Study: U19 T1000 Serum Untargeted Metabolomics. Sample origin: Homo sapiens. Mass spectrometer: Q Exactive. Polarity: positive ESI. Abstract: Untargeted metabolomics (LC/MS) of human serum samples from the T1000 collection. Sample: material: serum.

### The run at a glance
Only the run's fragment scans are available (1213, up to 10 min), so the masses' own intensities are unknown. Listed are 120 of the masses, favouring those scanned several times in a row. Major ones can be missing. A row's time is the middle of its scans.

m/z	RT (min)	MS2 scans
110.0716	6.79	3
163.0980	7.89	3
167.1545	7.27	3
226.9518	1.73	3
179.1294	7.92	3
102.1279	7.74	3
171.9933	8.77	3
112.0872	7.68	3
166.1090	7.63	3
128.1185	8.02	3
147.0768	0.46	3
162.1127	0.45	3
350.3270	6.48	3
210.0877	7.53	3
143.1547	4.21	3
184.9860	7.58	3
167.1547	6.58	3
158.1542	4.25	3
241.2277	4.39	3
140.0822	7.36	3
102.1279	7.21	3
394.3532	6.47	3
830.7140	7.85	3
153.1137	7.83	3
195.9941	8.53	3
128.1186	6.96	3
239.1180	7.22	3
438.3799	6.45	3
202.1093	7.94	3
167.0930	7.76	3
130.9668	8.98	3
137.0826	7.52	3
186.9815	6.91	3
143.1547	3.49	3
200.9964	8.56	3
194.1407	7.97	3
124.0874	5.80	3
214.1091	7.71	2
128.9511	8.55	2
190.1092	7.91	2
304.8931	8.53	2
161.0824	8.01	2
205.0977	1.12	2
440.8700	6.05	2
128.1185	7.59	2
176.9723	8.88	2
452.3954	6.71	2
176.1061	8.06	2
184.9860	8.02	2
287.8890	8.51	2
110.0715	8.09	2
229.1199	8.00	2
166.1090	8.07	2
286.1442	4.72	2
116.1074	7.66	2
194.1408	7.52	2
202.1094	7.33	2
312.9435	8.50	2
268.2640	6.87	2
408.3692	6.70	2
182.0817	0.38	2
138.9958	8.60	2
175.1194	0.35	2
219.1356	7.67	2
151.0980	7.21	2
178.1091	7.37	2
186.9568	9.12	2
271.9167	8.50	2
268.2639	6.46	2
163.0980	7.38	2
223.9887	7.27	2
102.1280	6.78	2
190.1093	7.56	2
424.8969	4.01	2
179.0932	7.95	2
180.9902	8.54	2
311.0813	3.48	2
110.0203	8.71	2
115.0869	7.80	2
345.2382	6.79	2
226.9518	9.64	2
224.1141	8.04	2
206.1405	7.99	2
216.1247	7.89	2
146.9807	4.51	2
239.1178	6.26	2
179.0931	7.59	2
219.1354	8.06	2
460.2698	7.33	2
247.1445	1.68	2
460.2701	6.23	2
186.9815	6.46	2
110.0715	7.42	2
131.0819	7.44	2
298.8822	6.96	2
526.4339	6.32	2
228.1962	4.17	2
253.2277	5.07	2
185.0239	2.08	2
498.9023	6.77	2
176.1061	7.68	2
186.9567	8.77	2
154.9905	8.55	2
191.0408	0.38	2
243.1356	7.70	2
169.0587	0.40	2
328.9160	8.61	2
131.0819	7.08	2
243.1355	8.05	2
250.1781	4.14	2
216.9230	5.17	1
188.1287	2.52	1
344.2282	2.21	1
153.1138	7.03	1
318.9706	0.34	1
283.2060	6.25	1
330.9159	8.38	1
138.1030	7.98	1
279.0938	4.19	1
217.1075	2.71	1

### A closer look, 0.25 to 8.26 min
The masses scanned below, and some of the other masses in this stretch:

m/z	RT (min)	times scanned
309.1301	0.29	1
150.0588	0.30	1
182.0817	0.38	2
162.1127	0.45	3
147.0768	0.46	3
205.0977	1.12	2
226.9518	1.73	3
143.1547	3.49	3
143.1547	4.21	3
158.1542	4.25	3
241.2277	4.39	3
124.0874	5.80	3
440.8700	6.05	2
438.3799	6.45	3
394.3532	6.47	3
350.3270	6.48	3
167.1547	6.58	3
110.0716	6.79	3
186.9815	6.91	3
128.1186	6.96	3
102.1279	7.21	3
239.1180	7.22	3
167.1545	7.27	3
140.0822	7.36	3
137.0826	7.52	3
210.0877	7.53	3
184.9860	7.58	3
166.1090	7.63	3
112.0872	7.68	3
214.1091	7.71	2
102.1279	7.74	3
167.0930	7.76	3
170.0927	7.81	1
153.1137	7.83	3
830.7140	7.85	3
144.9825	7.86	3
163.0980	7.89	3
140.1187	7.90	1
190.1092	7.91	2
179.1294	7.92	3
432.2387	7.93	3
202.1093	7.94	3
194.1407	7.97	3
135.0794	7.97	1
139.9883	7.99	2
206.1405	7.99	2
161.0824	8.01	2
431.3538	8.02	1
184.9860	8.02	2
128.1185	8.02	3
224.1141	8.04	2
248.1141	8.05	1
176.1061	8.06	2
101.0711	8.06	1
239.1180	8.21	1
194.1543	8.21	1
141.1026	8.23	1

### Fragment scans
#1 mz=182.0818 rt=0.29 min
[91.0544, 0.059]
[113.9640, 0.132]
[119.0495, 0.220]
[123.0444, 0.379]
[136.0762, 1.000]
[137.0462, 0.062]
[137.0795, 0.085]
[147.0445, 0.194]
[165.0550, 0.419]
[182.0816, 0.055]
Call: Neutral formula C9H11NO3 ([M+H]+); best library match Tyrosine, SMILES NC(Cc1ccc(O)cc1)C(=O)O. No standard was run, so an isomer is possible. Belongs to Organic acids and derivatives > Carboxylic acids and derivatives.
Peak formulas, by exact mass: 182.0816 C9H12NO3+ precursor | 165.0550 C9H9O3+ | 147.0445 C9H7O2+ | 136.0762 C8H10NO+ | 123.0444 C7H7O2+ | 119.0495 C8H7O+ | 91.0544 C7H7+

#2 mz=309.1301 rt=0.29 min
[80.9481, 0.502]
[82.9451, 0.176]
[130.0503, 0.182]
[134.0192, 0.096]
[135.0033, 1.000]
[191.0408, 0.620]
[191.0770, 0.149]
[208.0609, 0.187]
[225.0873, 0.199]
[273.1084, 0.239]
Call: C11H21N2O8+; most likely C11H20N2O8 as [M+H]+. No structure assigned.
Chance of each structure for C11H20N2O8 [M+H]+: NC(=O)CCC(NCC(=O)C(O)C(O)C(O)CO)C(=O)O, p=0.23 | not listed, p=0.77
Peak formulas, by exact mass: 273.1084 C11H17N2O6+ | 225.0873 C10H13N2O4+ | 208.0609 C10H10NO4+ | 135.0033 C2H3N2O5+ | 130.0503 C5H8NO3+

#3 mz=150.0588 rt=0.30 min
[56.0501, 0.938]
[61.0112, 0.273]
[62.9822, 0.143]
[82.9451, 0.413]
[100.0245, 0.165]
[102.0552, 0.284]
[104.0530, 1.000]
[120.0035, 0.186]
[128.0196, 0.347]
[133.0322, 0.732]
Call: [M+H]+ of C5H11NO2S. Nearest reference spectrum Methionine, CSCCC(N)C(=O)O; the fit is partial, so an isomer is as likely. (Organic acids and derivatives / Carboxylic acids and derivatives).
Peak formulas, by exact mass: 133.0322 C5H9O2S+ | 104.0530 C4H10NS+ | 102.0552 C4H8NO2+ | 61.0112 C2H5S+ | 56.0501 C3H6N+

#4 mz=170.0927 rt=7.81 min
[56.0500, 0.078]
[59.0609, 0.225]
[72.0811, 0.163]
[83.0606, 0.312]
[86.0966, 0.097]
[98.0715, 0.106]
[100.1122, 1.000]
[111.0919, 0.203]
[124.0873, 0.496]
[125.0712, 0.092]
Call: C7H12N3O2+; most likely C7H11N3O2 as [M+H]+. No structure assigned.
Chance of each structure: 1-Methyl-L-histidine, Cn1cnc(CC(N)C(=O)O)c1 as [M+H]+, p=0.06 | 3-methylhistidine, C[n+]1c[nH]cc1CC(N)C(=O)O as [M+H]+, p=0.06 | 2-(1H-imidazol-5-ylmethylamino)propanoic acid, CC(NCc1cnc[nH]1)C(=O)O as [M+H]+, p=0.04 | not listed, p=0.84
Peak formulas, by exact mass: 125.0712 C6H9N2O+ | 124.0873 C6H10N3+ | 111.0919 C6H11N2+ | 98.0715 C4H8N3+ | 86.0966 C5H12N+ | 83.0606 C4H7N2+ | 72.0811 C4H10N+ | 59.0609 C2H7N2+ | 56.0500 C3H6N+

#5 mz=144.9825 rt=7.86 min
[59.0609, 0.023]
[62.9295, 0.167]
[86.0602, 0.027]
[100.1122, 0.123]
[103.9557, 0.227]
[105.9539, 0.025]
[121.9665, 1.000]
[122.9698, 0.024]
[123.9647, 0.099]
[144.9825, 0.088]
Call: Likely inorganic or metal-containing ion.

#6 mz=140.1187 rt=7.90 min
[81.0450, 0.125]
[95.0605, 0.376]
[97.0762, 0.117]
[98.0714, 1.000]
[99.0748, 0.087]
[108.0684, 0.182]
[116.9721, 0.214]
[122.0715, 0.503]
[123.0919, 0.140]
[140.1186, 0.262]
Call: C7H14N3+; most likely C7H13N3 as [M+H]+. No structure assigned.
Peak formulas, by exact mass: 140.1186 C7H14N3+ precursor | 123.0919 C7H11N2+ | 108.0684 C6H8N2+• | 98.0714 C4H8N3+ | 97.0762 C5H9N2+ | 95.0605 C5H7N2+ | 81.0450 C4H5N2+

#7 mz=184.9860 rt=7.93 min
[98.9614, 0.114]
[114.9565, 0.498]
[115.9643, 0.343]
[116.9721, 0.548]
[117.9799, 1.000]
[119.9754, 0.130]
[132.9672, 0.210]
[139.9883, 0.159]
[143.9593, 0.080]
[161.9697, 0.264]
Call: Likely inorganic or metal-containing ion. A better scan would help confirm this.

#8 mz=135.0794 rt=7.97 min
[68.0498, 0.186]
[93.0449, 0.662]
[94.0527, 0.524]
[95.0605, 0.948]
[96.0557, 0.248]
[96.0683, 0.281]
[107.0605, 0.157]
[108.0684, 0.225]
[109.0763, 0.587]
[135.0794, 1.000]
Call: Precursor loses HCN to 108.0684. Small ions: 107.0605 C6H7N2+, 96.0557 C4H6N3+, 95.0605 C5H7N2+, 93.0449 C5H5N2+, 68.0498 C4H6N+. Formula: undetermined. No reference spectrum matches.

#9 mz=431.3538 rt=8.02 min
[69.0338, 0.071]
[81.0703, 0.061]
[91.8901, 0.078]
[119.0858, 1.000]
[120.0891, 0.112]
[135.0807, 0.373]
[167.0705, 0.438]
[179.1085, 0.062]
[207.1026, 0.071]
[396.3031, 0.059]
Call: C28H47O3+; most likely C28H46O3 as [M+H]+. No structure assigned.
Chance of each structure for C28H46O3 [M+H]+: CC(=CCC1=C(O)C(C)=C(C)C(=O)C1=O)CCCC(C)CCCC(C)CCCC(C)C, p=0.09 | COC1=CC(=O)C(C)=C(CC=C(C)CCCC(C)CCCC(C)CCCC(C)C)C1=O (in silico), p=0.05 | not listed, p=0.86
Peak formulas, by exact mass: 207.1026 C12H15O3+ | 167.0705 C9H11O3+ | 135.0807 C9H11O+ | 119.0858 C9H11+ | 81.0703 C6H9+ | 69.0338 C4H5O+

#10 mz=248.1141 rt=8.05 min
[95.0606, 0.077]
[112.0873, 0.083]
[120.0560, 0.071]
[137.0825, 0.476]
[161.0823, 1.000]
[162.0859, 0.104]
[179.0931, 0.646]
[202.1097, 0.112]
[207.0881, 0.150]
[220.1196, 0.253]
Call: Best ion formula, uncertain: C11H14N5O2+.
Peak formulas, by exact mass: 220.1196 C10H14N5O+ | 207.0881 C9H11N4O2+ | 202.1097 C10H12N5+ | 179.0931 C8H11N4O+ | 161.0823 C8H9N4+ | 137.0825 C6H9N4+ | 120.0560 C6H6N3+ | 112.0873 C5H10N3+ | 95.0606 C5H7N2+

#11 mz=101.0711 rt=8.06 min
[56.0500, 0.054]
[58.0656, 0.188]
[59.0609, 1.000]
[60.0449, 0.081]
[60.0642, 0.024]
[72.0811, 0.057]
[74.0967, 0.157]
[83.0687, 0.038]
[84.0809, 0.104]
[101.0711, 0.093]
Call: C4H9N2O+; most likely C4H8N2O as [M+H]+. No structure assigned.
Peak formulas, by exact mass: 101.0711 C4H9N2O+ precursor | 60.0449 C2H6NO+ | 59.0609 C2H7N2+ | 58.0656 C3H8N+ | 56.0500 C3H6N+

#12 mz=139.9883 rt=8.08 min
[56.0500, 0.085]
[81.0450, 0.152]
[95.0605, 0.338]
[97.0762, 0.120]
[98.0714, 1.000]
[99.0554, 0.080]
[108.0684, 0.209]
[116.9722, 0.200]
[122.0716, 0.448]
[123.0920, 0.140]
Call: Formula: undetermined. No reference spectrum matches.

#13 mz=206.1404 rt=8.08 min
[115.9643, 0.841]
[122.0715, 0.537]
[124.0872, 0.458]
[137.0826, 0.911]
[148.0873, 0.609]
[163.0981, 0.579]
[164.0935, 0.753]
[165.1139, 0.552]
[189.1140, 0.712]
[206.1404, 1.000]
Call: Best ion formula, uncertain: C10H16N5+.
Peak formulas, by exact mass: 206.1404 C10H16N5+ precursor | 189.1140 C10H13N4+ | 165.1139 C8H13N4+ | 164.0935 C7H10N5+ | 163.0981 C8H11N4+ | 148.0873 C8H10N3+ | 137.0826 C6H9N4+ | 124.0872 C6H10N3+ | 122.0715 C6H8N3+

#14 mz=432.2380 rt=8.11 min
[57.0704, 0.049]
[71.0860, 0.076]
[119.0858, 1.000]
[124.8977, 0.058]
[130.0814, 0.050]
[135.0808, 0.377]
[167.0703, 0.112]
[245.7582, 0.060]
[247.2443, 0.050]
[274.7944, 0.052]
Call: Best ion formula, uncertain: C24H34NO6+. A better scan would help confirm this.
Peak formulas, by exact mass: 167.0703 C9H11O3+ | 135.0808 C9H11O+ | 119.0858 C9H11+ | 71.0860 C5H11+ | 57.0704 C4H9+

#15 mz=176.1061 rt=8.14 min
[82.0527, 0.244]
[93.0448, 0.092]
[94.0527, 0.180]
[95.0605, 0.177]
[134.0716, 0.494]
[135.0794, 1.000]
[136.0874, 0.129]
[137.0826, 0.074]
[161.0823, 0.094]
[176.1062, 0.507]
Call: Small ions: 137.0826 C6H9N4+, 136.0874 C7H10N3+, 134.0716 C7H8N3+. Formula: undetermined. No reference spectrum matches.

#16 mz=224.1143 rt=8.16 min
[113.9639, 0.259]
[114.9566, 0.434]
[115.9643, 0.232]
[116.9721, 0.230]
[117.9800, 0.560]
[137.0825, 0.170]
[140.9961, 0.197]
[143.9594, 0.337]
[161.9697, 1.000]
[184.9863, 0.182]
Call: Small ions: 137.0825 C6H9N4+. Formula: undetermined. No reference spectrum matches.

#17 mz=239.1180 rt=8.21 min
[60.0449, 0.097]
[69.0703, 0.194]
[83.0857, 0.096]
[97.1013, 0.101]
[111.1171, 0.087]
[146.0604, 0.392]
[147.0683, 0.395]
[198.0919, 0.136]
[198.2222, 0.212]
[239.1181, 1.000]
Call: Composition C15H15N2O+; not identified further. A better scan would help confirm this.
Peak formulas, by exact mass: 239.1181 C15H15N2O+ precursor | 198.0919 C13H12NO+ | 147.0683 C9H9NO+• | 146.0604 C9H8NO+ | 69.0703 C5H9+ | 60.0449 C2H6NO+

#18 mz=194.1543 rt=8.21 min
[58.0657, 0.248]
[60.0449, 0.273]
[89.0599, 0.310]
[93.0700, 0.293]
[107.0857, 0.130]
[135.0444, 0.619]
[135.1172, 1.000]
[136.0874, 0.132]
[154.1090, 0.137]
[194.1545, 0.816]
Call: C12H20NO+; most likely C12H19NO as [M+H]+. No structure assigned. A better scan would help confirm this.
Peak formulas, by exact mass: 194.1545 C12H20NO+ precursor | 135.1172 C10H15+ | 107.0857 C8H11+ | 93.0700 C7H9+ | 60.0449 C2H6NO+ | 58.0657 C3H8N+

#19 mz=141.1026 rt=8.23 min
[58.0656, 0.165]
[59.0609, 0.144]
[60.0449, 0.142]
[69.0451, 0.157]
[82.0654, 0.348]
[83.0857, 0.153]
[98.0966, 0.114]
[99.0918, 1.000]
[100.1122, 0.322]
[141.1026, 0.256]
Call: C7H13N2O+; most likely C7H12N2O as [M+H]+. No structure assigned.
Peak formulas, by exact mass: 141.1026 C7H13N2O+ precursor | 99.0918 C5H11N2+ | 98.0966 C6H12N+ | 83.0857 C6H11+ | 82.0654 C5H8N+ | 69.0451 C3H5N2+ | 60.0449 C2H6NO+ | 59.0609 C2H7N2+ | 58.0656 C3H8N+

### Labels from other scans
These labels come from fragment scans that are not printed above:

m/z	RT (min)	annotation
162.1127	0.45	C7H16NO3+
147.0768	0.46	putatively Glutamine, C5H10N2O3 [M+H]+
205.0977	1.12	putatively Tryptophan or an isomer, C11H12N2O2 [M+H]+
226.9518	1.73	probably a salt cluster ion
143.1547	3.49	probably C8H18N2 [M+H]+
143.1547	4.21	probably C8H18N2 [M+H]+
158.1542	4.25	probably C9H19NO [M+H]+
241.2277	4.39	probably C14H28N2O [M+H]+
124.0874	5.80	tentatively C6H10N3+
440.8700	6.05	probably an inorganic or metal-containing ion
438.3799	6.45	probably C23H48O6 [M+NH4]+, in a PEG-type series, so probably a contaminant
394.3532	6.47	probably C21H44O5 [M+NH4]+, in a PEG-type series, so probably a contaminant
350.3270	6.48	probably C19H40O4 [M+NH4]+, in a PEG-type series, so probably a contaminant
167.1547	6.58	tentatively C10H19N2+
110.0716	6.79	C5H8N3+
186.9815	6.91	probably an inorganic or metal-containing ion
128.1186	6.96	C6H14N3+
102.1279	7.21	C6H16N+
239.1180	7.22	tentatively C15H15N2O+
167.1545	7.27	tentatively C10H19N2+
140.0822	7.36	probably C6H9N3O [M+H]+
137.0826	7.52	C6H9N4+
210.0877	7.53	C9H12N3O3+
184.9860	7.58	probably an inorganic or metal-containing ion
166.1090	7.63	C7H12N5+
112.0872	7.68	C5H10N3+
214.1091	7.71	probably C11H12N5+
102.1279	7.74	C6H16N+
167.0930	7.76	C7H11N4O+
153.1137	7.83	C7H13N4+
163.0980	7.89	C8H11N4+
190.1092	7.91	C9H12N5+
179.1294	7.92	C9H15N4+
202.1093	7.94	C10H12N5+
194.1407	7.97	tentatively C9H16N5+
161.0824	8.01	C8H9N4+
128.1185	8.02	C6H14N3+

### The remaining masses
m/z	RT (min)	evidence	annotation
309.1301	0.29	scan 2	probably C11H20N2O8 [M+H]+
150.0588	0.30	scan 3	tentatively Methionine or an isomer, C5H11NO2S [M+H]+
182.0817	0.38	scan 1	putatively Tyrosine, C9H11NO3 [M+H]+
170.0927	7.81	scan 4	probably C7H11N3O2 [M+H]+
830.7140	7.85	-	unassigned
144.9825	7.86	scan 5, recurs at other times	probably an inorganic or metal-containing ion (perhaps background, or a peak's tail)
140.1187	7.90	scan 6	probably C7H13N3 [M+H]+
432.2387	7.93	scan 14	tentatively C24H34NO6+
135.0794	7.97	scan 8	unassigned
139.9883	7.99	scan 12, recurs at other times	unassigned (perhaps background, or a peak's tail)
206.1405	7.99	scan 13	tentatively C10H16N5+
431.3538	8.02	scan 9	probably C28H46O3 [M+H]+
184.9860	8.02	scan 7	probably an inorganic or metal-containing ion
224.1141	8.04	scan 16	unassigned
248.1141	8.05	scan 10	tentatively C11H14N5O2+
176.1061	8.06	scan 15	unassigned
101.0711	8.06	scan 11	probably C4H8N2O [M+H]+
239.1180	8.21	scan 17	probably C15H15N2O+
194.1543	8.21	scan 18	probably C12H19NO [M+H]+
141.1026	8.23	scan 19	probably C7H12N2O [M+H]+